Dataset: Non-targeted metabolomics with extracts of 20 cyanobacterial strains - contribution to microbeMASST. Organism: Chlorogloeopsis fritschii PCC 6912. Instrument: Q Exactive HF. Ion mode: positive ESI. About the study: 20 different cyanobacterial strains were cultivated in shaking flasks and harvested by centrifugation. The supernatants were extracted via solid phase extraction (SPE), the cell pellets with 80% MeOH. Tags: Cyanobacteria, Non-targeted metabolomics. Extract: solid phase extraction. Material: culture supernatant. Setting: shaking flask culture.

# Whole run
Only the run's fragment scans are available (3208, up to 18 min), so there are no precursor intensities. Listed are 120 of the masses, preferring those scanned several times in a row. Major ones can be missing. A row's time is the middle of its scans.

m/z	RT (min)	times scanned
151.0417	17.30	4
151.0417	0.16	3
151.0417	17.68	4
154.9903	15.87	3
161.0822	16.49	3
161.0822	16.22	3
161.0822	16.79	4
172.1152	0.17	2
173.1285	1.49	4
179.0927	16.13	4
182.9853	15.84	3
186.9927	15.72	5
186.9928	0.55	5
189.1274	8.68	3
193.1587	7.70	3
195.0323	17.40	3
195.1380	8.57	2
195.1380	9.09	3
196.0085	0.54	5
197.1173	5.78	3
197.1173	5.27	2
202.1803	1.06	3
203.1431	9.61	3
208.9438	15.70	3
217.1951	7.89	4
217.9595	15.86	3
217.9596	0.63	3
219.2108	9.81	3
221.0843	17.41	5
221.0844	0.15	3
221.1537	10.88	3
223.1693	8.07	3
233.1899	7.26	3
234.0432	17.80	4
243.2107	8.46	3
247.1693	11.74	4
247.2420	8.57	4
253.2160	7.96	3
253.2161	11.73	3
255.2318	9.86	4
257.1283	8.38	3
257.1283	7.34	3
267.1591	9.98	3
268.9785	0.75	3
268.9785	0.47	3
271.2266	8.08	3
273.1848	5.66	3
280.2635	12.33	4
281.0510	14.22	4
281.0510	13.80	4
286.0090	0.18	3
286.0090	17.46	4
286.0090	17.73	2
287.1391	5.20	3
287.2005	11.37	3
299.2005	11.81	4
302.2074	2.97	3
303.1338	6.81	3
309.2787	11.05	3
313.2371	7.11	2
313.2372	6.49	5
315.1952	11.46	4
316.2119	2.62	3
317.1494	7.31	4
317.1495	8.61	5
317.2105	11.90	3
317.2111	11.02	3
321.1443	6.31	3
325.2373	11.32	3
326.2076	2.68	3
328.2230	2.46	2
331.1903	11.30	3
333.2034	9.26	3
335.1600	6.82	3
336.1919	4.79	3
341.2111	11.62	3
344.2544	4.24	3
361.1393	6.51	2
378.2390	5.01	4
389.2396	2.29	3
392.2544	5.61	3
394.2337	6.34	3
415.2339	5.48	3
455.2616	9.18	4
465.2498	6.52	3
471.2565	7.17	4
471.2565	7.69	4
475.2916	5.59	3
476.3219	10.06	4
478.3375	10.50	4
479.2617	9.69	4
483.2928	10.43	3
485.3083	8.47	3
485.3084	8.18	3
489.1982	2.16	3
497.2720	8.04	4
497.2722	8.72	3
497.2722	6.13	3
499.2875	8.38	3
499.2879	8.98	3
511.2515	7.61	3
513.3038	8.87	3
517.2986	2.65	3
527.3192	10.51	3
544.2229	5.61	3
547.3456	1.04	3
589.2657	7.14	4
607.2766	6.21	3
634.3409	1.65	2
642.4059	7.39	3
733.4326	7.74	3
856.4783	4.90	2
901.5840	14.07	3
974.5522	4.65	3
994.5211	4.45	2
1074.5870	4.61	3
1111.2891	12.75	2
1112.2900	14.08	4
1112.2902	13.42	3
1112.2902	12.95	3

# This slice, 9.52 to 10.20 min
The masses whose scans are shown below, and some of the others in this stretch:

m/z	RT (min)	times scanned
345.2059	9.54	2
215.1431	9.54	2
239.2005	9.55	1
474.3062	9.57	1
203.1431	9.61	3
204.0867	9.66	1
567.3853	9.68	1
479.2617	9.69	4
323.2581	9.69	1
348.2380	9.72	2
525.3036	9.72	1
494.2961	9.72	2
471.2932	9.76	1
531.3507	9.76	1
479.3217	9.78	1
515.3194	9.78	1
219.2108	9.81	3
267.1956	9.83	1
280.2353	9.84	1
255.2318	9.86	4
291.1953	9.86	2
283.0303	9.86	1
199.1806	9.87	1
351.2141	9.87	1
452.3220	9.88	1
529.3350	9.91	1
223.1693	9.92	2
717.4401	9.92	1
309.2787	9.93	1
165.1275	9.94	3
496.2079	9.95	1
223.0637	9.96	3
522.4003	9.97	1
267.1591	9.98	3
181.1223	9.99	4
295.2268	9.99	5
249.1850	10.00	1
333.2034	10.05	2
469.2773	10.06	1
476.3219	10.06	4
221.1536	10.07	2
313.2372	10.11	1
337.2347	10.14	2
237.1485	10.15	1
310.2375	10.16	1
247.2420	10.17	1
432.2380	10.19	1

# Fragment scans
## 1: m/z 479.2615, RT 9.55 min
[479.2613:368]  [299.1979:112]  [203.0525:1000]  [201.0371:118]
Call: Likely formula C24H40O8 ([M+Na]+, ion C24H40NaO8+). Estimated probability 0.99.
Annotated peaks:
- 201.0371 = C6H10NaO6+
- 203.0525 = C6H12NaO6+
- 479.2613 = C24H40NaO8+ precursor

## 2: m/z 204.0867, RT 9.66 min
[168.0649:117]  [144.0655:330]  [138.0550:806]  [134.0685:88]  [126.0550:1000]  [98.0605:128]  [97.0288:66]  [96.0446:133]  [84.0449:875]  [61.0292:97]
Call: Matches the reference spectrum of N-acetylglucosamine. Formula C8H15NO6, ion [M+H-H2O]+, structure CC(O)=NC1C(O)OC(CO)C(O)C1O. Class: Organic oxygen compounds / Organooxygen compounds.
Annotated peaks:
- 61.0292 = C2H5O2+ (C6H9NO3 lost)
- 84.0449 = C4H6NO+ (C4H8O4 lost)
- 96.0446 = C5H6NO+ (C3H8O4 lost)
- 97.0288 = C5H5O2+ (C3H9NO3 lost)
- 98.0605 = C5H8NO+ (C3H6O4 lost)
- 126.0550 = C6H8NO2+ (C2H6O3 lost)
- 138.0550 = C7H8NO2+
- 144.0655 = C6H10NO3+ (C2H4O2 lost)

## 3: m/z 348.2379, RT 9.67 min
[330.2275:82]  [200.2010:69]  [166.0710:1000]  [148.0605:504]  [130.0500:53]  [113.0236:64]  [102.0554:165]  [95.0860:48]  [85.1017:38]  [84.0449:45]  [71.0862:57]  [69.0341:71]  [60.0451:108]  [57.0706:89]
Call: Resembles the [M+H]+ spectrum of Thr-C12:0 (CCCCCCCCCCCC(=O)NC(C(=O)O)C(C)O, m/z 302.2326); the precursor differs by +CH2O2. (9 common, 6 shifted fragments) Likely C17H33NO6, observed as [M+H]+. Treat the relationship as a lead only.
Annotated peaks:
- 57.0706 = C4H9+
- 71.0862 = C5H11+
- 84.0449 = C4H6NO+
- 85.1017 = C6H13+
- 95.0860 = C7H11+
- 102.0554 = C4H8NO2+
- 130.0500 = C5H8NO3+
- 148.0605 = C5H10NO4+
- 166.0710 = C5H12NO5+ (C12H22O lost)
- 330.2275 = C17H32NO5+ (H2O lost)

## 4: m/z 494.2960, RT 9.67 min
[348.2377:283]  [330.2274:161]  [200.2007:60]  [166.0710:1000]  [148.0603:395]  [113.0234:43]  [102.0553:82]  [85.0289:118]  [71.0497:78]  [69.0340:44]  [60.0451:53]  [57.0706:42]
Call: Fragments with one fitting formula: 102.0553 C4H8NO2+, 85.0289 C4H5O2+, 71.0497 C4H7O+. Formula: undetermined. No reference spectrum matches.

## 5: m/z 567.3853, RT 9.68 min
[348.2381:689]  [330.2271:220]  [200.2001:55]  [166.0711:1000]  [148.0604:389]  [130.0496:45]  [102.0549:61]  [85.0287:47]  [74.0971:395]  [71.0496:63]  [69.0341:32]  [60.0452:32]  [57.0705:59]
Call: Fragments with one fitting formula: 102.0549 C4H8NO2+, 74.0971 C4H12N+, 71.0496 C4H7O+, 57.0705 C4H9+. Candidate ion formulas, none certain: C27H55N2O10+ 0.31. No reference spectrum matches.

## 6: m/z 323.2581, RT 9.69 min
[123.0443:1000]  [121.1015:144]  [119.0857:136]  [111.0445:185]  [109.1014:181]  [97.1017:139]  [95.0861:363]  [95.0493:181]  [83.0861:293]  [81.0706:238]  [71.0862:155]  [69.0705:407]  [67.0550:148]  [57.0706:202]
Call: The ion is C20H35O3+. Estimated probability 1.00.
Annotated peaks:
- 57.0706 = C4H9+
- 67.0550 = C5H7+
- 69.0705 = C5H9+
- 71.0862 = C5H11+
- 81.0706 = C6H9+
- 83.0861 = C6H11+
- 95.0493 = C6H7O+
- 95.0861 = C7H11+
- 97.1017 = C7H13+
- 109.1014 = C8H13+
- 111.0445 = C6H7O2+
- 119.0857 = C9H11+
- 121.1015 = C9H13+
- 123.0443 = C7H7O2+

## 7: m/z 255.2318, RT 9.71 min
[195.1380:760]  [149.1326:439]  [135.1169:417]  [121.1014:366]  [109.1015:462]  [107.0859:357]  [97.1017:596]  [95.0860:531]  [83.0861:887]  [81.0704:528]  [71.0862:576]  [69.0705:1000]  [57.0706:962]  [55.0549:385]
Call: The ion is C16H31O2+. Estimated probability 1.00. Class: Fatty Acyls.
Annotated peaks:
- 55.0549 = C4H7+
- 57.0706 = C4H9+ (C12H22O2 lost)
- 69.0705 = C5H9+ (C11H22O2 lost)
- 71.0862 = C5H11+ (C11H20O2 lost)
- 81.0704 = C6H9+ (C10H22O2 lost)
- 83.0861 = C6H11+ (C10H20O2 lost)
- 95.0860 = C7H11+ (C9H20O2 lost)
- 97.1017 = C7H13+ (C9H18O2 lost)
- 107.0859 = C8H11+
- 109.1015 = C8H13+ (C8H18O2 lost)
- 121.1014 = C9H13+
- 135.1169 = C10H15+

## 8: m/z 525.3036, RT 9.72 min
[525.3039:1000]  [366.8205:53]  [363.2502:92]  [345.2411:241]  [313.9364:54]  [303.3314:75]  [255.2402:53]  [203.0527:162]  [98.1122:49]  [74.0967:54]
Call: Ion formula probably C26H46NaO9+.

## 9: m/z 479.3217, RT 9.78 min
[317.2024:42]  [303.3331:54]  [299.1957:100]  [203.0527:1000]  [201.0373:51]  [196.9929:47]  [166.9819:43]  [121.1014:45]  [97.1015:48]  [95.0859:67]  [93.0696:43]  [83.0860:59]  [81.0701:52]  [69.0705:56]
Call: Fragments with one fitting formula: 95.0859 C7H11+, 83.0860 C6H11+, 81.0701 C6H9+, 69.0705 C5H9+. Formula: undetermined. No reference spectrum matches.

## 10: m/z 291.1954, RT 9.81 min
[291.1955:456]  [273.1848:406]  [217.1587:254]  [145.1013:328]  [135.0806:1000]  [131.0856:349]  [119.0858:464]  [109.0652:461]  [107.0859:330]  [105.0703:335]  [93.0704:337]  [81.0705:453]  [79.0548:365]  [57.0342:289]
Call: The ion is C18H27O3+. Estimated probability 1.00.
Annotated peaks:
- 57.0342 = C3H5O+
- 79.0548 = C6H7+
- 81.0705 = C6H9+
- 93.0704 = C7H9+ (C11H18O3 lost)
- 105.0703 = C8H9+ (C10H18O3 lost)
- 107.0859 = C8H11+ (C10H16O3 lost)
- 109.0652 = C7H9O+ (C11H18O2 lost)
- 119.0858 = C9H11+ (C9H16O3 lost)
- 131.0856 = C10H11+ (C8H16O3 lost)
- 135.0806 = C9H11O+ (C9H16O2 lost)
- 145.1013 = C11H13+ (C7H14O3 lost)
- 217.1587 = C15H21O+ (C3H6O2 lost)
- 273.1848 = C18H25O2+ (H2O lost)
- 291.1955 = C18H27O3+ precursor

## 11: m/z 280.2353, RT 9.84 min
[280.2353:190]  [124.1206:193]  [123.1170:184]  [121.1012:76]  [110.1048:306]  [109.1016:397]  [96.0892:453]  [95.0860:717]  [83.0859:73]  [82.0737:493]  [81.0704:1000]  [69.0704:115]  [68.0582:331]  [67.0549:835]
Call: The ion is C18H31O2+. Estimated probability 0.98. Class: Fatty Acyls. What was isolated is the M+1 isotope of that ion.

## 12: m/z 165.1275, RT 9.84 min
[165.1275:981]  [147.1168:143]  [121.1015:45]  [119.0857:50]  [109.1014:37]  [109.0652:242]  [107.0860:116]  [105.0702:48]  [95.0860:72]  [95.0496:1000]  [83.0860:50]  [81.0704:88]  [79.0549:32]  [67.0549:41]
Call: Level 3: related to the [M+H]+ ion of Cashmeran, CC1C(C)(C)C2=C(C(=O)CCC2)C1(C)C, with -C3H6 (-42.0470 Da). 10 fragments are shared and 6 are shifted. That gives C11H16O ([M+H]+). The formula is firmer than the structure.
Annotated peaks:
- 67.0549 = C5H7+ (C6H10O lost)
- 79.0549 = C6H7+ (C5H10O lost)
- 81.0704 = C6H9+ (C5H8O lost)
- 83.0860 = C6H11+ (C5H6O lost)
- 95.0496 = C6H7O+ (C5H10 lost)
- 95.0860 = C7H11+ (C4H6O lost)
- 105.0702 = C8H9+ (C3H8O lost)
- 107.0860 = C8H11+ (C3H6O lost)
- 109.0652 = C7H9O+ (C4H8 lost)
- 109.1014 = C8H13+ (C3H4O lost)
- 119.0857 = C9H11+ (C2H6O lost)
- 121.1015 = C9H13+ (C2H4O lost)
- 147.1168 = C11H15+ (H2O lost)
- 165.1275 = C11H17O+ precursor

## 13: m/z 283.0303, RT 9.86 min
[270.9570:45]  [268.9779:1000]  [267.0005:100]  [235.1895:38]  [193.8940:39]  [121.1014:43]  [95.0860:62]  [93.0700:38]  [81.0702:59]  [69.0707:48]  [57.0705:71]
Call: Fragments with one fitting formula: 81.0702 C6H9+, 57.0705 C4H9+. Formula: undetermined. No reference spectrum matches.

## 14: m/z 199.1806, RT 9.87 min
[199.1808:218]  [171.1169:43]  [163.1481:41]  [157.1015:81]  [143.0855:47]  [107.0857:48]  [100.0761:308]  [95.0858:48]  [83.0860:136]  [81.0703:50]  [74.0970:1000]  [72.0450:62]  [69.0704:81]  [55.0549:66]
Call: [M+H]+ of C11H22N2O; a weak lead is 3-cyclohexyl-1,1-diethylurea, CCN(CC)C(=O)NC1CCCCC1 or something close to it. Estimated probability 0.50. Class: Organic carbonic acids and derivatives.
Annotated peaks:
- 55.0549 = C4H7+ (C7H16N2O lost)
- 69.0704 = C5H9+ (C6H14N2O lost)
- 72.0450 = C3H6NO+ (C8H17N lost)
- 74.0970 = C4H12N+ (C7H11NO lost)
- 81.0703 = C6H9+ (C5H14N2O lost)
- 83.0860 = C6H11+ (C5H12N2O lost)
- 95.0858 = C7H11+ (C4H12N2O lost)
- 100.0761 = C5H10NO+ (C6H13N lost)
- 107.0857 = C8H11+
- 199.1808 = C11H23N2O+ precursor
Possible structures for C11H22N2O [M+H]+ (probability):
- 27% 3-cyclohexyl-1,1-diethylurea, CCN(CC)C(=O)NC1CCCCC1
- 73% something else

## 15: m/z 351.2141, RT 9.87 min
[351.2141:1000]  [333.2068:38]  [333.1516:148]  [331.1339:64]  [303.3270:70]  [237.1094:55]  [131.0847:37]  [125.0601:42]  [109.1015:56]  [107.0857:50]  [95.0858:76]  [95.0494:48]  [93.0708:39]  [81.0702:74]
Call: Ion formula probably C18H32NaO5+. This ion alone may not settle the call.

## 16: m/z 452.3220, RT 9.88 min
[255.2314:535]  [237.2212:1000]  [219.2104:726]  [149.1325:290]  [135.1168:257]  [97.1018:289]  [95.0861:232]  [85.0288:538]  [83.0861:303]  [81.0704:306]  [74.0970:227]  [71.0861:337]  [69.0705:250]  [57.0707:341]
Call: The ion is C22H46NO8+. Estimated probability 1.00. Class: Fatty Acyls.
Annotated peaks:
- 57.0707 = C4H9+
- 69.0705 = C5H9+
- 71.0861 = C5H11+
- 81.0704 = C6H9+
- 83.0861 = C6H11+
- 85.0288 = C4H5O2+
- 95.0861 = C7H11+
- 97.1018 = C7H13+
- 135.1168 = C10H15+
- 149.1325 = C11H17+
- 219.2104 = C16H27+
- 237.2212 = C16H29O+

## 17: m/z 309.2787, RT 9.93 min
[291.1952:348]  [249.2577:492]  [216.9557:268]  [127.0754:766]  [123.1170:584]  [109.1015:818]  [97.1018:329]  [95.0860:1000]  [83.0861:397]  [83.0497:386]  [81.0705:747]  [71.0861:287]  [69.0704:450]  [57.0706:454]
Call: The ion is C20H37O2+. Estimated probability 1.00. Class: Fatty Acyls.
Annotated peaks:
- 57.0706 = C4H9+
- 69.0704 = C5H9+
- 71.0861 = C5H11+
- 81.0705 = C6H9+
- 83.0497 = C5H7O+
- 83.0861 = C6H11+
- 95.0860 = C7H11+
- 97.1018 = C7H13+
- 109.1015 = C8H13+
- 123.1170 = C9H15+ (C11H22O2 lost)
- 127.0754 = C7H11O2+ (C13H26 lost)
- 249.2577 = C18H33+ (C2H4O2 lost)

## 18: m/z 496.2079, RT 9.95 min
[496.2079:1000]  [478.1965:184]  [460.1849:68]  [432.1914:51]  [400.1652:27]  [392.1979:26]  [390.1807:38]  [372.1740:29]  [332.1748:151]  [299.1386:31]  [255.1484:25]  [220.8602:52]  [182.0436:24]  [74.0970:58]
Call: The ion is C26H30N3O7+. Estimated probability 0.94. Class: Tetrapyrroles and derivatives.
Annotated peaks:
- 74.0970 = C4H12N+
- 332.1748 = C18H24N2O4+•
- 372.1740 = C25H24O3+•
- 390.1807 = C20H26N2O6+•
- 392.1979 = C23H26N3O3+ (C3H4O4 lost)
- 432.1914 = C22H28N2O7+•
- 496.2079 = C26H30N3O7+ precursor
Possible structures for C26H29N3O7 [M+H]+ (probability):
- 13% C=CC1=C(C)C(=Cc2[nH]c(Cc3[nH]c(C(=O)O)c(C)c3CCC(=O)O)c(CCC(=O)O)c2C)NC1=O
- 11% C=CC1=C(C)C(=O)NC1=Cc1[nH]c(Cc2[nH]c(C(=O)O)c(C)c2CCC(=O)O)c(CCC(=O)O)c1C
- 76% something else

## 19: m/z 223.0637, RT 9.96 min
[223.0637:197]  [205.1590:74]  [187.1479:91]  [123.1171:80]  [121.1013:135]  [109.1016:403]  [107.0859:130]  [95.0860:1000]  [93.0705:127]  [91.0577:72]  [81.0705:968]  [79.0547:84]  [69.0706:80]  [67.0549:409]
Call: Fragments with one fitting formula: 107.0859 C8H11+, 95.0860 C7H11+, 93.0705 C7H9+, 81.0705 C6H9+, 79.0547 C6H7+. Formula: undetermined. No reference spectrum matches.

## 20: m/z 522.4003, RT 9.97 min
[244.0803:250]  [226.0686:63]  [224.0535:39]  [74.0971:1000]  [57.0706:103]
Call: Fragments with one fitting formula: 74.0971 C4H12N+. Candidate ion formulas, none certain: C27H56NO8+ 0.32. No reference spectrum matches.

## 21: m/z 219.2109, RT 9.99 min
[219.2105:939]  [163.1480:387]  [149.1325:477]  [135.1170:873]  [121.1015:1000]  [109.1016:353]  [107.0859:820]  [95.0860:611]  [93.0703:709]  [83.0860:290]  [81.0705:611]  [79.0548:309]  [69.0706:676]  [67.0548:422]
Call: The ion is C16H27+. Estimated probability 1.00.
Annotated peaks:
- 67.0548 = C5H7+ (C11H20 lost)
- 69.0706 = C5H9+ (C11H18 lost)
- 79.0548 = C6H7+ (C10H20 lost)
- 81.0705 = C6H9+ (C10H18 lost)
- 83.0860 = C6H11+ (C10H16 lost)
- 93.0703 = C7H9+ (C9H18 lost)
- 95.0860 = C7H11+ (C9H16 lost)
- 107.0859 = C8H11+ (C8H16 lost)
- 109.1016 = C8H13+ (C8H14 lost)
- 121.1015 = C9H13+ (C7H14 lost)
- 135.1170 = C10H15+ (C6H12 lost)
- 149.1325 = C11H17+ (C5H10 lost)
- 163.1480 = C12H19+ (C4H8 lost)
- 219.2105 = C16H27+ precursor

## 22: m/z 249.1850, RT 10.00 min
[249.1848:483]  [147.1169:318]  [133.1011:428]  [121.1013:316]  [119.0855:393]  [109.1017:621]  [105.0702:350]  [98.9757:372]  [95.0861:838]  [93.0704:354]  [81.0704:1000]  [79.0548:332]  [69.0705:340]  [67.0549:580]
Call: The ion is C16H25O2+. Estimated probability 0.99.
Annotated peaks:
- 67.0549 = C5H7+ (C11H18O2 lost)
- 69.0705 = C5H9+ (C11H16O2 lost)
- 79.0548 = C6H7+ (C10H18O2 lost)
- 81.0704 = C6H9+ (C10H16O2 lost)
- 93.0704 = C7H9+ (C9H16O2 lost)
- 95.0861 = C7H11+ (C9H14O2 lost)
- 105.0702 = C8H9+ (C8H16O2 lost)
- 109.1017 = C8H13+ (C8H12O2 lost)
- 119.0855 = C9H11+ (C7H14O2 lost)
- 121.1013 = C9H13+ (C7H12O2 lost)
- 133.1011 = C10H13+ (C6H12O2 lost)
- 147.1169 = C11H15+ (C5H10O2 lost)
- 249.1848 = C16H25O2+ precursor

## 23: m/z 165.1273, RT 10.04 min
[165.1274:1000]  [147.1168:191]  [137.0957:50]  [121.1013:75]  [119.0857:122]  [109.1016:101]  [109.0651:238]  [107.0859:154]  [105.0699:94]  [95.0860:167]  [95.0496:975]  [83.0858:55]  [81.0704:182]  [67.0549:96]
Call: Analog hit: Cashmeran | CC1C(C)(C)C2=C(C(=O)CCC2)C1(C)C | [M+H]+ | delta -42.0470 | -C3H6. (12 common, 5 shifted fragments) Likely C11H16O, observed as [M+H]+. Treat the relationship as a lead only.
Annotated peaks:
- 67.0549 = C5H7+ (C6H10O lost)
- 81.0704 = C6H9+ (C5H8O lost)
- 83.0858 = C6H11+ (C5H6O lost)
- 95.0496 = C6H7O+ (C5H10 lost)
- 95.0860 = C7H11+ (C4H6O lost)
- 105.0699 = C8H9+ (C3H8O lost)
- 107.0859 = C8H11+ (C3H6O lost)
- 109.0651 = C7H9O+ (C4H8 lost)
- 109.1016 = C8H13+ (C3H4O lost)
- 119.0857 = C9H11+ (C2H6O lost)
- 121.1013 = C9H13+ (C2H4O lost)
- 137.0957 = C9H13O+ (C2H4 lost)
- 147.1168 = C11H15+ (H2O lost)
- 165.1274 = C11H17O+ precursor

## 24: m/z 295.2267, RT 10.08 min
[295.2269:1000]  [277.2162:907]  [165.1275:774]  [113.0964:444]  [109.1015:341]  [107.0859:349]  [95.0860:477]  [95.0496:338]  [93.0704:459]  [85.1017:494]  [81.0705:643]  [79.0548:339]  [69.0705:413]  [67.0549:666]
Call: The ion is C18H31O3+. Estimated probability 1.00.
Annotated peaks:
- 67.0549 = C5H7+
- 69.0705 = C5H9+
- 79.0548 = C6H7+
- 81.0705 = C6H9+
- 85.1017 = C6H13+
- 93.0704 = C7H9+
- 95.0496 = C6H7O+
- 95.0860 = C7H11+
- 107.0859 = C8H11+ (C10H20O3 lost)
- 109.1015 = C8H13+ (C10H18O3 lost)
- 113.0964 = C7H13O+ (C11H18O2 lost)
- 165.1275 = C11H17O+ (C7H14O2 lost)
- 277.2162 = C18H29O2+ (H2O lost)
- 295.2269 = C18H31O3+ precursor

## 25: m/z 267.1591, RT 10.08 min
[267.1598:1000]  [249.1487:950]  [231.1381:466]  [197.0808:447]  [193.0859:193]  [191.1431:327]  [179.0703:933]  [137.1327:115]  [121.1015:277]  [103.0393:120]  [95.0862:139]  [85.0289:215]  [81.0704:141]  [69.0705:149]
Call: The ion is C15H23O4+. Estimated probability 1.00.
Annotated peaks:
- 69.0705 = C5H9+ (C10H14O4 lost)
- 81.0704 = C6H9+ (C9H14O4 lost)
- 85.0289 = C4H5O2+ (C11H18O2 lost)
- 95.0862 = C7H11+ (C8H12O4 lost)
- 103.0393 = C4H7O3+ (C11H16O lost)
- 121.1015 = C9H13+ (C6H10O4 lost)
- 137.1327 = C10H17+ (C5H6O4 lost)
- 179.0703 = C10H11O3+ (C5H12O lost)
- 191.1431 = C13H19O+ (C2H4O3 lost)
- 193.0859 = C11H13O3+ (C4H10O lost)
- 197.0808 = C10H13O4+ (C5H10 lost)
- 231.1381 = C15H19O2+ (2 H2O lost)
- 249.1487 = C15H21O3+ (H2O lost)
- 267.1598 = C15H23O4+ precursor

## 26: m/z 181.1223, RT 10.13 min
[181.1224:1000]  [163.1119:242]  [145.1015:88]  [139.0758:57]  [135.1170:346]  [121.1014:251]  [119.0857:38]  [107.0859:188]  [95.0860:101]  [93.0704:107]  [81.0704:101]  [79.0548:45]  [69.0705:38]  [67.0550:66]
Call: Level 2: Dihydroactinidiolide | C11H16O2 | [M+H]+ | CC1(C)CCCC2(C)OC(=O)C=C12. (Benzofurans).
Annotated peaks:
- 67.0550 = C5H7+ (C6H10O2 lost)
- 69.0705 = C5H9+ (C6H8O2 lost)
- 79.0548 = C6H7+ (C5H10O2 lost)
- 81.0704 = C6H9+ (C5H8O2 lost)
- 93.0704 = C7H9+ (C4H8O2 lost)
- 95.0860 = C7H11+ (C4H6O2 lost)
- 107.0859 = C8H11+ (C3H6O2 lost)
- 119.0857 = C9H11+ (C2H6O2 lost)
- 121.1014 = C9H13+ (C2H4O2 lost)
- 135.1170 = C10H15+ (CH2O2 lost)
- 139.0758 = C8H11O2+ (C3H6 lost)
- 145.1015 = C11H13+ (2 H2O lost)
- 163.1119 = C11H15O+ (H2O lost)
- 181.1224 = C11H17O2+ precursor

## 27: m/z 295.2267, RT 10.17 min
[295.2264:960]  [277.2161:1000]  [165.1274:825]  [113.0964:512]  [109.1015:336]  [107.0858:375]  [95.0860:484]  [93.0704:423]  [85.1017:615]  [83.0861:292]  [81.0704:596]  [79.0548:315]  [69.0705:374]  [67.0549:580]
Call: The ion is C18H31O3+. Estimated probability 1.00.
Annotated peaks:
- 67.0549 = C5H7+
- 69.0705 = C5H9+
- 79.0548 = C6H7+
- 81.0704 = C6H9+
- 83.0861 = C6H11+
- 85.1017 = C6H13+
- 93.0704 = C7H9+
- 95.0860 = C7H11+
- 107.0858 = C8H11+ (C10H20O3 lost)
- 109.1015 = C8H13+ (C10H18O3 lost)
- 113.0964 = C7H13O+ (C11H18O2 lost)
- 165.1274 = C11H17O+ (C7H14O2 lost)
- 277.2161 = C18H29O2+ (H2O lost)
- 295.2264 = C18H31O3+ precursor

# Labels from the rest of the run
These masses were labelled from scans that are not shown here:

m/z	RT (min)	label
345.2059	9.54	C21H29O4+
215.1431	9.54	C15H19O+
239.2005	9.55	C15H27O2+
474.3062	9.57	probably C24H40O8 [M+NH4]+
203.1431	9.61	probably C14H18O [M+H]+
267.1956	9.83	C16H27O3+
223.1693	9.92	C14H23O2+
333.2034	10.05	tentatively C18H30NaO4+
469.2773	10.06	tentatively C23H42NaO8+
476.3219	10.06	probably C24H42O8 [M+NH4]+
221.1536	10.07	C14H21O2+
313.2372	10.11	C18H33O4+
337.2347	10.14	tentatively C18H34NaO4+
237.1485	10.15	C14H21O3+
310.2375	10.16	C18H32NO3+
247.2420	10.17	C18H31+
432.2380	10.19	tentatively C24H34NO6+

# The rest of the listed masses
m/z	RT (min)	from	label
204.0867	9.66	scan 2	putatively N-acetylglucosamine, C8H15NO6 [M+H-H2O]+
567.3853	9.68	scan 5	not assigned
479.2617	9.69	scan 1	probably C24H40O8 [M+Na]+
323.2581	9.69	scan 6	C20H35O3+
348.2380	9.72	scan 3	probably C17H33NO6 [M+H]+
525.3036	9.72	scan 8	tentatively C26H46NaO9+
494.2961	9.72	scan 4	not assigned
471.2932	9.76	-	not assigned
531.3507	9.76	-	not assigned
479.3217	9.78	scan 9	not assigned
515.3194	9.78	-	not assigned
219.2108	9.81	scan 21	C16H27+
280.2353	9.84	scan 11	perhaps an isotope peak of C18H31O2+
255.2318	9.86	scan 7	C16H31O2+
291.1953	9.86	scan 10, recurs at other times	C18H27O3+ (perhaps background, or a peak's tail)
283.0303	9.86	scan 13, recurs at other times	not assigned (perhaps background, or a peak's tail)
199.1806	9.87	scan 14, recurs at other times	tentatively 3-cyclohexyl-1,1-diethylurea or an isomer, C11H22N2O [M+H]+ (perhaps background, or a peak's tail)
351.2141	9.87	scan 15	tentatively C18H32NaO5+
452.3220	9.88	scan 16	C22H46NO8+
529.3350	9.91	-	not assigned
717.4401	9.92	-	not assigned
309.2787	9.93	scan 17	C20H37O2+
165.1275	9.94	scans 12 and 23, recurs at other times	probably C11H16O [M+H]+ (perhaps background, or a peak's tail)
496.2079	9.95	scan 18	C26H30N3O7+
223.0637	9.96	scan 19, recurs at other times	not assigned (perhaps background, or a peak's tail)
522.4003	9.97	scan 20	not assigned
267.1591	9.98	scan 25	C15H23O4+
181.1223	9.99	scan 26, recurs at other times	putatively Dihydroactinidiolide, C11H16O2 [M+H]+ (perhaps background, or a peak's tail)
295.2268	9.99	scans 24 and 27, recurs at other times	C18H31O3+ (perhaps background, or a peak's tail)
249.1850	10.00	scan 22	C16H25O2+